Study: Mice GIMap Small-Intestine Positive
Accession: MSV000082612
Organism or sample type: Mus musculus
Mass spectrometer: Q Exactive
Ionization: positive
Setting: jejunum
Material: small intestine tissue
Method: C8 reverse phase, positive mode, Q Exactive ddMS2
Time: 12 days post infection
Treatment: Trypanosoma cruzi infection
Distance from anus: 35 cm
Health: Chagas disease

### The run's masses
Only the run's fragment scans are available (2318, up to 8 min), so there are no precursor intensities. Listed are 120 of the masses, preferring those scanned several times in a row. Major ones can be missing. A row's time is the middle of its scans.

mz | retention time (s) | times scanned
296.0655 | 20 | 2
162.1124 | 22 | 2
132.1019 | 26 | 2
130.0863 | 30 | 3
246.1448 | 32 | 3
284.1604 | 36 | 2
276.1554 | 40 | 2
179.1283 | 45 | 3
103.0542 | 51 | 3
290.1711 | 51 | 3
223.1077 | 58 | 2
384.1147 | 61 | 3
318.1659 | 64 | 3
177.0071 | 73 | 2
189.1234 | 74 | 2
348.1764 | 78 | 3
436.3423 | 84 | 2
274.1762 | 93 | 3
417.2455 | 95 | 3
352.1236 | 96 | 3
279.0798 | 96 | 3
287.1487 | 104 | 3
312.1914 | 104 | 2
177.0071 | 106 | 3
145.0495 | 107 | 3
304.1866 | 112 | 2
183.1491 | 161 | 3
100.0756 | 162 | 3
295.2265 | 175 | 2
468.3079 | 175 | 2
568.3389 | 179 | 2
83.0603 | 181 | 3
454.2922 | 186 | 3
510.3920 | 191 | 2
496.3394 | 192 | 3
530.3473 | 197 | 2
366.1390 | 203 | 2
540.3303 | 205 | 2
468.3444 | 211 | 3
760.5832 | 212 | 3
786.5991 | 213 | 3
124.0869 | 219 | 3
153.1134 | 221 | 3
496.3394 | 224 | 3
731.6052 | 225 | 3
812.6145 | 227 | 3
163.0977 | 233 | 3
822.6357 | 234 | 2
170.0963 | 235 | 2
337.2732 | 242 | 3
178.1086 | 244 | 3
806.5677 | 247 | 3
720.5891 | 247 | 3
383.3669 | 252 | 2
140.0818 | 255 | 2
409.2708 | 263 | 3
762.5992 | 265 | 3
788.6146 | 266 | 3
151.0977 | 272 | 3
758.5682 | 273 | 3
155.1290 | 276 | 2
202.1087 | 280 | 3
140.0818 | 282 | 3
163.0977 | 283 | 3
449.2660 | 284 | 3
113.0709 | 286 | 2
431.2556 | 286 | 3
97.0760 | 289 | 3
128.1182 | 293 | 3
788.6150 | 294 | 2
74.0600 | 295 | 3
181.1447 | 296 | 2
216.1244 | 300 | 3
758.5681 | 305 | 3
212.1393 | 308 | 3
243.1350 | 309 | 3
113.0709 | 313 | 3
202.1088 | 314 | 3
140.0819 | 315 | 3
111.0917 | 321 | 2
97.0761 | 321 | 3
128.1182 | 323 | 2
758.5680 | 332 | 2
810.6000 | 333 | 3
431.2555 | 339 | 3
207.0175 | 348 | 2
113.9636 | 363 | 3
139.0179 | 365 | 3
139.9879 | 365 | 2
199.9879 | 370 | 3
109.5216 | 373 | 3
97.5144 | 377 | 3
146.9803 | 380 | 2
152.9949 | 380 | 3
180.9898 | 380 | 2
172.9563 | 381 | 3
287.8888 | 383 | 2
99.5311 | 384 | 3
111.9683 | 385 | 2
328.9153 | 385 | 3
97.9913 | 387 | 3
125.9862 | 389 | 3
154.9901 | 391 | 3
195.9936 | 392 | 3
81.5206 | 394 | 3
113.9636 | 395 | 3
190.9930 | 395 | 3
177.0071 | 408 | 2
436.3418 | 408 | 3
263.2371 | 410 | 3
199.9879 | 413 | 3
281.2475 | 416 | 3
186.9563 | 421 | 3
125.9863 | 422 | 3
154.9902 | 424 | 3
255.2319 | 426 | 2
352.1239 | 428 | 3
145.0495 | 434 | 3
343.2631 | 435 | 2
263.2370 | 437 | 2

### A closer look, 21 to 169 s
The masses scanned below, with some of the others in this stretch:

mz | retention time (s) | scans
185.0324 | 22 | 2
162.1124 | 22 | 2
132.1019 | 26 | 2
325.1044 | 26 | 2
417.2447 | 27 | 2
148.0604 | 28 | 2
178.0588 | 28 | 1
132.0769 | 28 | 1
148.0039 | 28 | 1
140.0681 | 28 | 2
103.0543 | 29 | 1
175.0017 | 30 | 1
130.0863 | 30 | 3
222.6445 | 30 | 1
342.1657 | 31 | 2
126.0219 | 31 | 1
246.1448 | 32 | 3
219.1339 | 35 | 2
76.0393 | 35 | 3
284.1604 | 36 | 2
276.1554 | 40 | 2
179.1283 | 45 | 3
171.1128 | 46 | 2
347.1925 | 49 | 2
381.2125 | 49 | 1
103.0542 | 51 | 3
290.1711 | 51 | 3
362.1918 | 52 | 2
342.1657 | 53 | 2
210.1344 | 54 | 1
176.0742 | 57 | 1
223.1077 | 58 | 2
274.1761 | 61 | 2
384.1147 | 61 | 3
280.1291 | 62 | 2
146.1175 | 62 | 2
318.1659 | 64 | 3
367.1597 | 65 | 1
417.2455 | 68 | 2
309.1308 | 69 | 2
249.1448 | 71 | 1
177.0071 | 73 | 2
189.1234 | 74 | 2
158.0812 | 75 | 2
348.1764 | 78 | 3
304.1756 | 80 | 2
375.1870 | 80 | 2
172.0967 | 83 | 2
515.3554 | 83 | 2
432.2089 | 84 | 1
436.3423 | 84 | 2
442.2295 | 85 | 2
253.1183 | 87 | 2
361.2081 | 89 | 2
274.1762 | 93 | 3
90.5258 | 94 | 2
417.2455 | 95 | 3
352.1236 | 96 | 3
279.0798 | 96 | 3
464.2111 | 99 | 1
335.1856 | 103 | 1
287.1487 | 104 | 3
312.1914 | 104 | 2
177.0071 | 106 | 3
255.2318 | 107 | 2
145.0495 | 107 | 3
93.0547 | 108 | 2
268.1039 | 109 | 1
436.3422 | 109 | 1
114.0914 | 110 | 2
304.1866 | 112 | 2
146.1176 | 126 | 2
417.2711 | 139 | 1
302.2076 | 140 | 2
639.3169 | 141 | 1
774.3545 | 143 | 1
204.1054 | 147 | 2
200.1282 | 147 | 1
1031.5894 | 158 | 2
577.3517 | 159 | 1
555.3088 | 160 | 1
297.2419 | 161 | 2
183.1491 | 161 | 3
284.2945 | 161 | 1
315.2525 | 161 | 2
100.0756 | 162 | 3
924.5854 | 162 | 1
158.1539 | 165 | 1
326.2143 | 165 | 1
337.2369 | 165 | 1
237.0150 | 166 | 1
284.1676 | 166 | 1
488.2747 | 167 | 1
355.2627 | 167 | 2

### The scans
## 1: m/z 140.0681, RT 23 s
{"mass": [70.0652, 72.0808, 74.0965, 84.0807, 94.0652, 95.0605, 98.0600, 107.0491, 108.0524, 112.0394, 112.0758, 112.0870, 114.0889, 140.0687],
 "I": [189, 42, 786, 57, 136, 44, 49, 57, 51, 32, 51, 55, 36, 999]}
Best ion formula, uncertain: C5H11NNaO2+.

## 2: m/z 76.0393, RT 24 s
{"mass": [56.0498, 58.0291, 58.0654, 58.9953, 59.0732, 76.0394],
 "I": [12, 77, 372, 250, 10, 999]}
Ion C2H6NO2+, likely [M+H]+ of C2H5NO2; structure open.

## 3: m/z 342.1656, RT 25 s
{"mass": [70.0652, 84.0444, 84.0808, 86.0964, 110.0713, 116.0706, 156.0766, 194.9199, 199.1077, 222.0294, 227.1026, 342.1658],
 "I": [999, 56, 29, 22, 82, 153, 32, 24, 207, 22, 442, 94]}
Likely Pro-Glu-Pro, O=C(O)CCC(NC(=O)C1CCCN1)C(=O)N1CCCC1C(=O)O or a close isomer (C15H23N3O6, [M+H]+). Likely class: Polypeptides.
Assigned peaks: 70.0652 C4H8N+ | 84.0444 C4H6NO+ | 110.0713 C5H8N3+ | 116.0706 C5H10NO2+ | 199.1077 C9H15N2O3+ | 227.1026 C10H15N2O4+ | 342.1658 C15H24N3O6+ precursor

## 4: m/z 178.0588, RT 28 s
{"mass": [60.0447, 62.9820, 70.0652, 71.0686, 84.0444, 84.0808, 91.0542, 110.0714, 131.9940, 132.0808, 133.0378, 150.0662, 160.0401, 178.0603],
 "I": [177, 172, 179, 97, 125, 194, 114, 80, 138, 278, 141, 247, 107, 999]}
Neutral losses: CH3NO to 133.0378. Low-mass fragments fit 110.0714 C5H8N3+, 84.0444 C4H6NO+, 70.0652 C4H8N+, 60.0447 C2H6NO+. Often a marker: 110.0714 (histidine immonium), 84.0444 (glutamate or glutamine fragment), 70.0652 (proline immonium); isomers are possible.

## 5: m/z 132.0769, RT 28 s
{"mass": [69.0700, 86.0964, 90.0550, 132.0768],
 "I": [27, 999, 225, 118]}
The ion is C4H10N3O2+. Much of the strong signal is not assigned to this ion.

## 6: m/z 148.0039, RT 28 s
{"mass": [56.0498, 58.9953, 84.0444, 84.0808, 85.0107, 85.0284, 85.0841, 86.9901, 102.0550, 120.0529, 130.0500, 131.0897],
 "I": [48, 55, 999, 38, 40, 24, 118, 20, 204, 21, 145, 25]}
The ion is C2H7NNaO3S+. This ion alone may not settle the call. Much of the strong signal is not assigned to this ion.

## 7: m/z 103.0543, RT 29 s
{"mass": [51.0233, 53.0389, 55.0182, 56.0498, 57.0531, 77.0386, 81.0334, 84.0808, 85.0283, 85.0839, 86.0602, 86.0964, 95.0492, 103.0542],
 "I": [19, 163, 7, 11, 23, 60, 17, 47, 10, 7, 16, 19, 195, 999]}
Low-mass fragments fit 77.0386 C6H5+, 51.0233 C4H3+.

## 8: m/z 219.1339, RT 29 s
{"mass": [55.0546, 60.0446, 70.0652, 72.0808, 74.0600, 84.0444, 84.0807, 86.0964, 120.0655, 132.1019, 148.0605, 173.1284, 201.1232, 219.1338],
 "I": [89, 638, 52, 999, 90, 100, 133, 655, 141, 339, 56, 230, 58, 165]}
Ion C9H19N2O4+, likely [M+H]+ of C9H18N2O4; structure open. Likely class: Carboxylic acids and derivatives.
Assigned peaks: 55.0546 C4H7+ | 60.0446 C2H6NO+ | 70.0652 C4H8N+ | 72.0808 C4H10N+ | 74.0600 C3H8NO+ | 84.0444 C4H6NO+ | 84.0807 C5H10N+ | 86.0964 C5H12N+ | 120.0655 C4H10NO3+ | 132.1019 C6H14NO2+ | 148.0605 C5H10NO4+ | 173.1284 C8H17N2O2+ | 201.1232 C9H17N2O3+ | 219.1338 C9H19N2O4+ precursor

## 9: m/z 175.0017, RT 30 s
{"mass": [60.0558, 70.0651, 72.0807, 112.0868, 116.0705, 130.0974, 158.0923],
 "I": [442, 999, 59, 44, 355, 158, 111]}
Unassigned.

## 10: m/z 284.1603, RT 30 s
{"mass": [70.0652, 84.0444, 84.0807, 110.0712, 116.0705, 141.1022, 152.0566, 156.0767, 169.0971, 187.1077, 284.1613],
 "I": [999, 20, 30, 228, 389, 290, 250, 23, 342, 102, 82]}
[M+H]+ of C13H21N3O4; a weak lead is Pro-Ala-Pro, CC(NC(=O)C1CCCN1)C(=O)N1CCCC1C(=O)O or something close to it.
Assigned peaks: 70.0652 C4H8N+ | 110.0712 C5H8N3+ | 116.0705 C5H10NO2+ | 141.1022 C7H13N2O+ | 169.0971 C8H13N2O2+ | 187.1077 C8H15N2O3+ | 284.1613 C13H22N3O4+ precursor

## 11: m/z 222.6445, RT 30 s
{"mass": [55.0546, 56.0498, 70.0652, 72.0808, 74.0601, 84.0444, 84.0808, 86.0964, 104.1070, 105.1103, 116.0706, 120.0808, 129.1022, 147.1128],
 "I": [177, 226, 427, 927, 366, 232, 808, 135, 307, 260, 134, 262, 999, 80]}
Unknown.

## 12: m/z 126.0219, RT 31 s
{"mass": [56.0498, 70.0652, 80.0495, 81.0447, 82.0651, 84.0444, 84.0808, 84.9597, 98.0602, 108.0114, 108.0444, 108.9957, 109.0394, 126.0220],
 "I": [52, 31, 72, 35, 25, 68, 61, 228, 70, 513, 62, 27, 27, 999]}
C2H7NO3S, seen as [M+H]+; assigned to Taurine, NCCS(=O)(=O)O.

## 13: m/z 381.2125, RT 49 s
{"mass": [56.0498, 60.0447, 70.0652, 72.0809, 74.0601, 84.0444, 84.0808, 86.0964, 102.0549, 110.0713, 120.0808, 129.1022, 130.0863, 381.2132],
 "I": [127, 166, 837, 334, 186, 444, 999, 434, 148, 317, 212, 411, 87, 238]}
Low-mass fragments fit 130.0863 C6H12NO2+, 129.1022 C6H13N2O+, 120.0808 C8H10N+, 110.0713 C5H8N3+, 102.0549 C4H8NO2+, 86.0964 C5H12N+, 84.0808 C5H10N+, 84.0444 C4H6NO+, 74.0601 C3H8NO+, 72.0809 C4H10N+, 70.0652 C4H8N+, 60.0447 C2H6NO+, 56.0498 C3H6N+. Often a marker: 120.0808 (phenylalanine immonium), 110.0713 (histidine immonium), 86.0964 (leucine or isoleucine immonium); isomers are possible. Tentative formulas, best first: C18H29N4O5+, score 0.27.

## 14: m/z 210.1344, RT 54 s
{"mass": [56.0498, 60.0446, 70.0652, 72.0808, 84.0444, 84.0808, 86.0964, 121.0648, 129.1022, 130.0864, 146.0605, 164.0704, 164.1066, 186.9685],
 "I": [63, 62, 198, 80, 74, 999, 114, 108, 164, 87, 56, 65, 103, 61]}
Low-mass fragments fit 164.1066 C10H14NO+, 129.1022 C6H13N2O+, 86.0964 C5H12N+, 72.0808 C4H10N+, 60.0446 C2H6NO+. Tentative formulas, best first: C9H16N5O+, score 0.45.

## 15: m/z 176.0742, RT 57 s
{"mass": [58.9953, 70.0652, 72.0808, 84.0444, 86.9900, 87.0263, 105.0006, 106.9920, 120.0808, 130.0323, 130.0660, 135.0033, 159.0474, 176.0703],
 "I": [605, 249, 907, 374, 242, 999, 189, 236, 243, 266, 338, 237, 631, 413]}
Ion C7H14NO2S+, likely [M+H]+ of C7H13NO2S; structure open.
Possible structures for C7H13NO2S [M+H]+ (probability): 2-propyl-1,3-thiazolidine-4-carboxylic acid, CCCC1NC(C(=O)O)CS1: 0.18 | 2-propan-2-yl-1,3-thiazolidine-4-carboxylic acid, CC(C)C1NC(C(=O)O)CS1: 0.07 | not listed: 0.75
Assigned peaks: 58.9953 C2H3S+ | 70.0652 C4H8N+ | 72.0808 C4H10N+ | 84.0444 C4H6NO+ | 86.9900 C3H3OS+ | 87.0263 C4H7S+ | 105.0006 C3H5O2S+ | 130.0323 C5H8NOS+ | 159.0474 C7H11O2S+

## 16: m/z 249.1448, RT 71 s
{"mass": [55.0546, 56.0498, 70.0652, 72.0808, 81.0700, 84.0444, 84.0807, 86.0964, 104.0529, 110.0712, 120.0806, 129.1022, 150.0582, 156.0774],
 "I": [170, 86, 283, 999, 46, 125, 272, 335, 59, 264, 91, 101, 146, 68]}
Low-mass fragments fit 129.1022 C6H13N2O+, 110.0712 C5H8N3+, 86.0964 C5H12N+, 84.0807 C5H10N+, 84.0444 C4H6NO+, 72.0808 C4H10N+, 70.0652 C4H8N+, 56.0498 C3H6N+, 55.0546 C4H7+. Often a marker: 110.0712 (histidine immonium), 86.0964 (leucine or isoleucine immonium), 84.0807 (lysine or pipecolate immonium); isomers are possible.

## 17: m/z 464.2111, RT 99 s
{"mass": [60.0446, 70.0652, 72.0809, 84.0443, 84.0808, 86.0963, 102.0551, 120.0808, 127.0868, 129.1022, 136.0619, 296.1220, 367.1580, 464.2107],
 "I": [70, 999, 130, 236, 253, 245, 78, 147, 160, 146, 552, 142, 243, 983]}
Ion C19H31N5NaO7+, likely [M+Na]+ of C19H31N5O7; structure open. A better scan would help confirm this.
Possible structures for C19H31N5O7 [M+Na]+ (probability): CC(NC(=O)C1CCCN1C(=O)C(C)NC(=O)C(N)CO)C(=O)N1CCCC1C(=O)O (in silico): 0.17 | not listed: 0.83
Assigned peaks: 60.0446 C2H6NO+ | 70.0652 C4H8N+ | 72.0809 C4H10N+ | 84.0443 C4H6NO+ | 84.0808 C5H10N+ | 86.0963 C5H12N+ | 102.0551 C4H8NO2+ | 120.0808 C8H10N+ | 127.0868 C6H11N2O+ | 129.1022 C6H13N2O+ | 136.0619 C5H6N5+ | 296.1220 C11H19N3NaO5+ | 367.1580 C14H24N4NaO6+ | 464.2107 C19H31N5NaO7+ precursor

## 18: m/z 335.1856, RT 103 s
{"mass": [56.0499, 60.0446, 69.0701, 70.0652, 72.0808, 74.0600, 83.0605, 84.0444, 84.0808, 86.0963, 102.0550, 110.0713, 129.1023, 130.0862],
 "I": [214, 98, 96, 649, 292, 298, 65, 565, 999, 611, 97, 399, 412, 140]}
Low-mass fragments fit 130.0862 C6H12NO2+, 129.1023 C6H13N2O+, 110.0713 C5H8N3+, 102.0550 C4H8NO2+, 86.0963 C5H12N+, 84.0808 C5H10N+, 84.0444 C4H6NO+, 83.0605 C4H7N2+, 74.0600 C3H8NO+, 72.0808 C4H10N+, 70.0652 C4H8N+, 69.0701 C5H9+, 60.0446 C2H6NO+, 56.0499 C3H6N+. Often a marker: 110.0713 (histidine immonium), 86.0963 (leucine or isoleucine immonium), 84.0808 (lysine or pipecolate immonium); isomers are possible.

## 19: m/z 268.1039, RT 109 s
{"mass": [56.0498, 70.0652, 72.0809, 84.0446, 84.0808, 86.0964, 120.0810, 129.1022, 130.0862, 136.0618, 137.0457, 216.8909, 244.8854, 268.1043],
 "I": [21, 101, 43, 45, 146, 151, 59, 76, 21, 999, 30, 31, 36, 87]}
[M+H]+ of C10H13N5O4; a weak lead is Adenosine, Nc1ncnc2c1ncn2C1OC(CO)C(O)C1O or something close to it.
Possible structures for C10H13N5O4 [M+H]+ (probability): Adenosine, Nc1ncnc2c1ncn2C1OC(CO)C(O)C1O: 0.12 | not listed: 0.88
Assigned peaks: 70.0652 C4H8N+ | 72.0809 C4H10N+ | 84.0446 C4H6NO+ | 84.0808 C5H10N+ | 120.0810 C8H10N+ | 136.0618 C5H6N5+ | 268.1043 C10H14N5O4+ precursor

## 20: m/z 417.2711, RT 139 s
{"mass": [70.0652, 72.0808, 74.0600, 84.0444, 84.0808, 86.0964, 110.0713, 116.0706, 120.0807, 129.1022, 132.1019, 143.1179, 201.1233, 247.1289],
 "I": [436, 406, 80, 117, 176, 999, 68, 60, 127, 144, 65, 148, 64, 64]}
Ion C19H37N4O6+, likely [M+H]+ of C19H36N4O6; structure open.
Assigned peaks: 70.0652 C4H8N+ | 72.0808 C4H10N+ | 74.0600 C3H8NO+ | 84.0444 C4H6NO+ | 84.0808 C5H10N+ | 86.0964 C5H12N+ | 110.0713 C5H8N3+ | 116.0706 C5H10NO2+ | 120.0807 C8H10N+ | 129.1022 C6H13N2O+ | 132.1019 C6H14NO2+ | 143.1179 C7H15N2O+ | 201.1233 C9H17N2O3+ | 247.1289 C10H19N2O5+

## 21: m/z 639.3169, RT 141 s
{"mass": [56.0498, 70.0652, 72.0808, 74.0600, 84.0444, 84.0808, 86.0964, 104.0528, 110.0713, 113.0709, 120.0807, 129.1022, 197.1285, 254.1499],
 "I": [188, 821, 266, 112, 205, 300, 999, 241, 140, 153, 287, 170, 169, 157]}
Ion C29H47N6O8S+, likely [M+H]+ of C29H46N6O8S; structure open.
Assigned peaks: 56.0498 C3H6N+ | 70.0652 C4H8N+ | 72.0808 C4H10N+ | 74.0600 C3H8NO+ | 84.0444 C4H6NO+ | 84.0808 C5H10N+ | 86.0964 C5H12N+ | 104.0528 C4H10NS+ | 110.0713 C5H8N3+ | 113.0709 C5H9N2O+ | 120.0807 C8H10N+ | 129.1022 C6H13N2O+ | 197.1285 C10H17N2O2+ | 254.1499 C12H20N3O3+

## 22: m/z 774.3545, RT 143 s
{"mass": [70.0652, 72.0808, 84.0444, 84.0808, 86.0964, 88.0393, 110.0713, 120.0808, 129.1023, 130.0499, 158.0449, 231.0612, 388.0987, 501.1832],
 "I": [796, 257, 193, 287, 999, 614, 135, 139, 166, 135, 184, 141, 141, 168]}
Low-mass fragments fit 158.0449 C6H8NO4+, 130.0499 C5H8NO3+, 129.1023 C6H13N2O+, 120.0808 C8H10N+, 110.0713 C5H8N3+, 88.0393 C3H6NO2+, 86.0964 C5H12N+, 84.0808 C5H10N+, 84.0444 C4H6NO+, 72.0808 C4H10N+, 70.0652 C4H8N+. Often a marker: 86.0964 (leucine or isoleucine immonium), 84.0808 (lysine or pipecolate immonium), 84.0444 (glutamate or glutamine fragment); isomers are possible.

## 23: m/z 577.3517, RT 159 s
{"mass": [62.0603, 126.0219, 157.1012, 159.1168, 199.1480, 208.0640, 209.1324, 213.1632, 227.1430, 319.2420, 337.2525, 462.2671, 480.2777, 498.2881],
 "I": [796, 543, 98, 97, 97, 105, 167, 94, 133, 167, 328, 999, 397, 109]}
Best ion formula, uncertain: C28H53N2O8S+.
Possible structures for C28H49NO8S [M+NH4]+ (probability): CC(CCC(=O)NCCS(=O)(=O)O)C1CCC2C3C(O)CC4CC(OCCO)CCC4(C)C3CC(O)C12C (in silico): 0.12 | not listed: 0.88
Assigned peaks: 62.0603 C2H8NO+ | 126.0219 C2H8NO3S+ | 157.1012 C12H13+ | 159.1168 C12H15+ | 199.1480 C15H19+ | 208.0640 C7H14NO4S+ | 213.1632 C16H21+ | 227.1430 C16H19O+ | 319.2420 C16H35N2O2S+ | 337.2525 C16H37N2O3S+ | 462.2671 C26H40NO4S+ | 480.2777 C26H42NO5S+ | 498.2881 C26H44NO6S+

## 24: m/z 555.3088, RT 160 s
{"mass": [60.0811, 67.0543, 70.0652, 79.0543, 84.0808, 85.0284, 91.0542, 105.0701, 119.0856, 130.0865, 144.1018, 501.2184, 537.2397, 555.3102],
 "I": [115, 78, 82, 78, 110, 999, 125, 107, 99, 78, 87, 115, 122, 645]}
Best ion formula, uncertain: C26H48N2NaO7S+. This ion alone may not settle the call.
Assigned peaks: 60.0811 C3H10N+ | 67.0543 C5H7+ | 70.0652 C4H8N+ | 79.0543 C6H7+ | 84.0808 C5H10N+ | 85.0284 C4H5O2+ | 91.0542 C7H7+ | 105.0701 C8H9+ | 119.0856 C9H11+ | 130.0865 C6H12NO2+ | 144.1018 C7H14NO2+ | 555.3102 C26H48N2NaO7S+ precursor

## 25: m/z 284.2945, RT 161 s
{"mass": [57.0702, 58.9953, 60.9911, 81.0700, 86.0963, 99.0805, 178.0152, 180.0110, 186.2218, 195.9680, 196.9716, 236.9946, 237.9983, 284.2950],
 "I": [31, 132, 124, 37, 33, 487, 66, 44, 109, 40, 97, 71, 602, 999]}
Best ion formula, uncertain: C18H38NO+. May be an in-source fragment.

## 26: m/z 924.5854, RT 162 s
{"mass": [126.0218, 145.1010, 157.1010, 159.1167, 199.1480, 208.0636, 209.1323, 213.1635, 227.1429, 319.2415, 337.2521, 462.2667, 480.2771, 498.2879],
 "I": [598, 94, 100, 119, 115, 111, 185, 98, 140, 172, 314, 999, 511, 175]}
Low-mass fragments fit 159.1167 C12H15+, 157.1010 C12H13+, 145.1010 C11H13+.

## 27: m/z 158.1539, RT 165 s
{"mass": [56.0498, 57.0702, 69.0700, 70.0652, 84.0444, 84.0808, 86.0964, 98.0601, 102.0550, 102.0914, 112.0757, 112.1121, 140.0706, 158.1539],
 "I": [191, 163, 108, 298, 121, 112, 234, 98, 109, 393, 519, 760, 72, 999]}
Ion C9H20NO+, likely [M+H]+ of C9H19NO; structure open.
Assigned peaks: 56.0498 C3H6N+ | 57.0702 C4H9+ | 69.0700 C5H9+ | 70.0652 C4H8N+ | 84.0808 C5H10N+ | 86.0964 C5H12N+ | 102.0914 C5H12NO+ | 112.1121 C7H14N+ | 158.1539 C9H20NO+ precursor

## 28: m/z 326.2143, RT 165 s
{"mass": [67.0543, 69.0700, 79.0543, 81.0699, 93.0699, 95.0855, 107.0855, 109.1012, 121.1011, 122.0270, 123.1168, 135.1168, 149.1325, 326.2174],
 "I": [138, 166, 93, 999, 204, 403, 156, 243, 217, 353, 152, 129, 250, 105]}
Likely S-farnesylcysteine, CC(C)=CCCC(C)=CCCC(C)=CCSCC(N)C(=O)O (C18H31NO2S, [M+H]+).
Possible structures for C18H31NO2S [M+H]+ (probability): S-farnesylcysteine, CC(C)=CCCC(C)=CCCC(C)=CCSCC(N)C(=O)O: 0.70 | CC(C)=CCCC(C)=CCCC(C)=CCNC(CS)C(=O)O: 0.08 | not listed: 0.22
Assigned peaks: 67.0543 C5H7+ | 69.0700 C5H9+ (*CC=C(C)C) | 79.0543 C6H7+ | 81.0699 C6H9+ | 93.0699 C7H9+ | 95.0855 C7H11+ | 107.0855 C8H11+ | 109.1012 C8H13+ | 121.1011 C9H13+ | 122.0270 C3H8NO2S+ | 123.1168 C9H15+ (*C=C(C)CCC=C(C)C) | 135.1168 C10H15+ | 149.1325 C11H17+ | 326.2174 C18H32NO2S+ precursor

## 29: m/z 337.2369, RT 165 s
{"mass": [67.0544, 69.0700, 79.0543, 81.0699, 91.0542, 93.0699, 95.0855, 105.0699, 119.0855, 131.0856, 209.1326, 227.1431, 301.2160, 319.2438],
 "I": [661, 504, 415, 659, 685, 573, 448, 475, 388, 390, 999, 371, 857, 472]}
Ion C20H33O4+, likely [M+H]+ of C20H32O4; structure open.
Possible structures (probability): PGB1, CCCCCC(O)C=CC1=C(CCCCCCC(=O)O)C(=O)CC1 as [M+H]+: 0.28 | dinoprost, CCCCCC(O)C=CC1C(O)CC(O)C1CC=CCCCC(=O)O as [M+H-H2O]+: 0.27 | CCC(O)C=CC1C(O)CC(O)C1CC=CCCCCCCC(=O)O as [M+H-H2O]+: 0.03 | not listed: 0.42
Assigned peaks: 67.0544 C5H7+ | 69.0700 C5H9+ | 79.0543 C6H7+ | 81.0699 C6H9+ | 91.0542 C7H7+ | 93.0699 C7H9+ | 95.0855 C7H11+ | 105.0699 C8H9+ | 119.0855 C9H11+ | 131.0856 C10H11+ | 301.2160 C20H29O2+

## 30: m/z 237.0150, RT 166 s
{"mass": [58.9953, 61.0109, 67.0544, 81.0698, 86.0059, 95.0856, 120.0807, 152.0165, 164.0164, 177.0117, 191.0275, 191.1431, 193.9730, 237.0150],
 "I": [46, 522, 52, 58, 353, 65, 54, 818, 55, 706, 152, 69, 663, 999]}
[M+H]+ of C10H8N2OS2; best candidate, uncertain: 2-(4,5-dihydro-1,3-thiazol-2-yl)-1,3-benzothiazol-6-ol, Oc1ccc2nc(C3=NCCS3)sc2c1. Likely class: Benzothiazoles.
Possible structures for C10H8N2OS2 [M+H]+ (probability): 2-(4,5-dihydro-1,3-thiazol-2-yl)-1,3-benzothiazol-6-ol, Oc1ccc2nc(C3=NCCS3)sc2c1: 0.51 | 2-(4,5-dihydro-1,3-thiazol-2-yl)-1,2-benzothiazol-3-one, O=c1c2ccccc2sn1C1=NCCS1: 0.04 | 2-(4,5-dihydro-1,3-thiazol-2-yl)-1,3-benzothiazol-4-ol, Oc1cccc2sc(C3=NCCS3)nc12: 0.04 | not listed: 0.41
Assigned peaks: 58.9953 C2H3S+ | 61.0109 C2H5S+ | 86.0059 C3H4NS+ | 152.0165 C7H6NOS+ | 164.0164 C8H6NOS+ | 177.0117 C8H5N2OS+ | 191.0275 C9H7N2OS+ | 237.0150 C10H9N2OS2+ precursor

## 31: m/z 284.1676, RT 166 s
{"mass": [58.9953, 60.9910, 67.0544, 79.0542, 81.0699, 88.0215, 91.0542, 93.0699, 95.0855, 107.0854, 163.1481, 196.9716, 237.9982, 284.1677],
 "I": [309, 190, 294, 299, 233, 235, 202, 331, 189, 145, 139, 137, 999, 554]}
The ion is C15H26NO2S+.
Assigned peaks: 58.9953 C2H3S+ | 67.0544 C5H7+ | 79.0542 C6H7+ | 81.0699 C6H9+ | 88.0215 C3H6NS+ | 91.0542 C7H7+ | 93.0699 C7H9+ | 95.0855 C7H11+ | 107.0854 C8H11+ | 163.1481 C12H19+ | 284.1677 C15H26NO2S+ precursor

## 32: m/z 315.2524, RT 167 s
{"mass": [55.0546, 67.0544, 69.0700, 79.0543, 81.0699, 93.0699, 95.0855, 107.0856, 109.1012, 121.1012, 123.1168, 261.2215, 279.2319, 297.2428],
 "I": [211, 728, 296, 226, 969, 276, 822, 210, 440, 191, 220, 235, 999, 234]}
A weak lead: FA 18:1;O2, C18H34O4, [M+H]+.
Assigned peaks: 55.0546 C4H7+ | 67.0544 C5H7+ | 69.0700 C5H9+ | 79.0543 C6H7+ | 81.0699 C6H9+ | 93.0699 C7H9+ | 95.0855 C7H11+ | 107.0856 C8H11+ | 109.1012 C8H13+ | 121.1012 C9H13+ | 123.1168 C9H15+ | 261.2215 C18H29O+ | 279.2319 C18H31O2+ | 297.2428 C18H33O3+

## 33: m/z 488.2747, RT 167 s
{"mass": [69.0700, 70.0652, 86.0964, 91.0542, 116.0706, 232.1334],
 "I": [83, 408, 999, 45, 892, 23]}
Best ion formula, uncertain: C26H38N3O6+.
Assigned peaks: 69.0700 C5H9+ | 70.0652 C4H8N+ | 86.0964 C5H12N+ | 91.0542 C7H7+ | 116.0706 C5H10NO2+

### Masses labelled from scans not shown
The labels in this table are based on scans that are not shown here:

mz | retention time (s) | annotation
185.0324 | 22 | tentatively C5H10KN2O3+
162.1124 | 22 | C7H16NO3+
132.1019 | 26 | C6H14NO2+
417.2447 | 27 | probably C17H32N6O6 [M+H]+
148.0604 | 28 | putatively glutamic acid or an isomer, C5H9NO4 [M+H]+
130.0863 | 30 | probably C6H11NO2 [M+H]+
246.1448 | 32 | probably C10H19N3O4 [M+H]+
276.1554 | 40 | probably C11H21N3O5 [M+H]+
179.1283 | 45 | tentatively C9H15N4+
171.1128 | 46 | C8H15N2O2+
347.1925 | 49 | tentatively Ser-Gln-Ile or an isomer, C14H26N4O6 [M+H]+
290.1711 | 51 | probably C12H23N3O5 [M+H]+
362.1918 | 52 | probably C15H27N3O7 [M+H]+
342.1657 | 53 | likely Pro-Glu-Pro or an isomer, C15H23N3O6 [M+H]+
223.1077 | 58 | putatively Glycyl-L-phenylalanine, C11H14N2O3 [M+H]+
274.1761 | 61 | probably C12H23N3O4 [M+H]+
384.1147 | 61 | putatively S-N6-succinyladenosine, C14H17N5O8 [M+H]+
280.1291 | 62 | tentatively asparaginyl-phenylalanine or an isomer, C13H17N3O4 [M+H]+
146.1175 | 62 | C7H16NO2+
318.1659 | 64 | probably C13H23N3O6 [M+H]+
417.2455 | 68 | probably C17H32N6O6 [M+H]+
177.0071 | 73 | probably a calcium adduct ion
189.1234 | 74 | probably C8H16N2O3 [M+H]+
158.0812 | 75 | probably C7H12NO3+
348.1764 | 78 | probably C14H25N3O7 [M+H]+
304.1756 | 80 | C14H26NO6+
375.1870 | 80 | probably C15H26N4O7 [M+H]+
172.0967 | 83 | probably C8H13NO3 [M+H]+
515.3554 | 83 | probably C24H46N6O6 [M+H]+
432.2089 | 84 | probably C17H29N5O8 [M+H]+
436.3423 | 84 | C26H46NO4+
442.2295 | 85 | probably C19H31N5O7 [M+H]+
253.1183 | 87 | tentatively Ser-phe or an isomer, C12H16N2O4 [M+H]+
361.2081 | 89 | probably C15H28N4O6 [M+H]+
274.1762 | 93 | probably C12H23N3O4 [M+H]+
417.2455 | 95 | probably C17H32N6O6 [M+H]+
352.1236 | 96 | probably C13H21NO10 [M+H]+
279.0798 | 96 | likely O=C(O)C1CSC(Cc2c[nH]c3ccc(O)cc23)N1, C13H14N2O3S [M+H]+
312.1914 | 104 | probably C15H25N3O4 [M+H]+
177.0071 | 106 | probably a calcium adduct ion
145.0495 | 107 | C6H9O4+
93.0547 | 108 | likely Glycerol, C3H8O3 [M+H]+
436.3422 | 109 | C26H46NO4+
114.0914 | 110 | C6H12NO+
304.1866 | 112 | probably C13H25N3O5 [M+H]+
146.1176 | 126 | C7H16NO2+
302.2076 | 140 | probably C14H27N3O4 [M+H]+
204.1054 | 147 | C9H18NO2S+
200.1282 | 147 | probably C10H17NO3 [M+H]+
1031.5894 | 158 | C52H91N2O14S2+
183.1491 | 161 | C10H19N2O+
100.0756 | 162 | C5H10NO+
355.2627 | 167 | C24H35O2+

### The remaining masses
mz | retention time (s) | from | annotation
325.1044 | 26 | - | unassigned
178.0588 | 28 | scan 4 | unassigned
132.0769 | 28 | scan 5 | probably C4H10N3O2+ (the spectrum may be mixed)
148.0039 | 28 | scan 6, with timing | probably [M+Na]+ of the molecule that gives 126.0219 (likely Taurine)
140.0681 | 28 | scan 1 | tentatively C5H11NNaO2+
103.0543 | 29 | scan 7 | unassigned
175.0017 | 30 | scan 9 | unassigned
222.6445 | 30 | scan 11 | unassigned
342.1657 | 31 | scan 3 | likely Pro-Glu-Pro or an isomer, C15H23N3O6 [M+H]+
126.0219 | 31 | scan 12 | likely Taurine, C2H7NO3S [M+H]+
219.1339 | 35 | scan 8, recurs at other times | probably C9H18N2O4 [M+H]+ (perhaps background, or a peak's tail)
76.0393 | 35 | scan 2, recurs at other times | probably C2H5NO2 [M+H]+ (perhaps background, or a peak's tail)
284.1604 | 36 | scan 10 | tentatively Pro-Ala-Pro or an isomer, C13H21N3O4 [M+H]+
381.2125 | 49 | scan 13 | unassigned
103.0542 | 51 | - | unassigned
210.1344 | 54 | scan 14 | unassigned
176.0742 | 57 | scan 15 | probably C7H13NO2S [M+H]+
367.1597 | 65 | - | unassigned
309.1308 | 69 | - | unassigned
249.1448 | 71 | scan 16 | unassigned
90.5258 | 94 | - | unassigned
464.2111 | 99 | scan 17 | probably C19H31N5O7 [M+Na]+
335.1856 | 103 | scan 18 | unassigned
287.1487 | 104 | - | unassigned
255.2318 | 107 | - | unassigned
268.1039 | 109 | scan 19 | tentatively Adenosine or an isomer, C10H13N5O4 [M+H]+
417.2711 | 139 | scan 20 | probably C19H36N4O6 [M+H]+
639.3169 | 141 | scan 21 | probably C29H46N6O8S [M+H]+
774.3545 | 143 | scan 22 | unassigned
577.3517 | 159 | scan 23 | tentatively C28H53N2O8S+
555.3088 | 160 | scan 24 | tentatively C26H48N2NaO7S+
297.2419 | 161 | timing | probably [M+H-H2O]+ of the molecule that gives 315.2525 (tentatively FA 18:1;O2)
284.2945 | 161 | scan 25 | tentatively C18H38NO+
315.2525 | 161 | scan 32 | tentatively FA 18:1;O2, C18H34O4 [M+H]+
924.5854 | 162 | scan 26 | unassigned
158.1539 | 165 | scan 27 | probably C9H19NO [M+H]+
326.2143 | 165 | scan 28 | likely S-farnesylcysteine, C18H31NO2S [M+H]+
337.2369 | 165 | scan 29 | probably C20H32O4 [M+H]+
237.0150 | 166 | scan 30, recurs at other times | tentatively 2-(4,5-dihydro-1,3-thiazol-2-yl)-1,3-benzothiazol-6-ol, C10H8N2OS2 [M+H]+ (perhaps background, or a peak's tail)
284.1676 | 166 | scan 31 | C15H26NO2S+
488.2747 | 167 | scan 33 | tentatively C26H38N3O6+

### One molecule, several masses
- At 31 s, 2 masses probably come from one molecule, likely Taurine (C2H7NO3S): 126.0219 [M+H]+ and 148.0039 [M+Na]+.
- At 161 s, 2 masses probably come from one molecule, tentatively FA 18:1;O2 (C18H34O4): 315.2525 [M+H]+ and 297.2419 [M+H-H2O]+.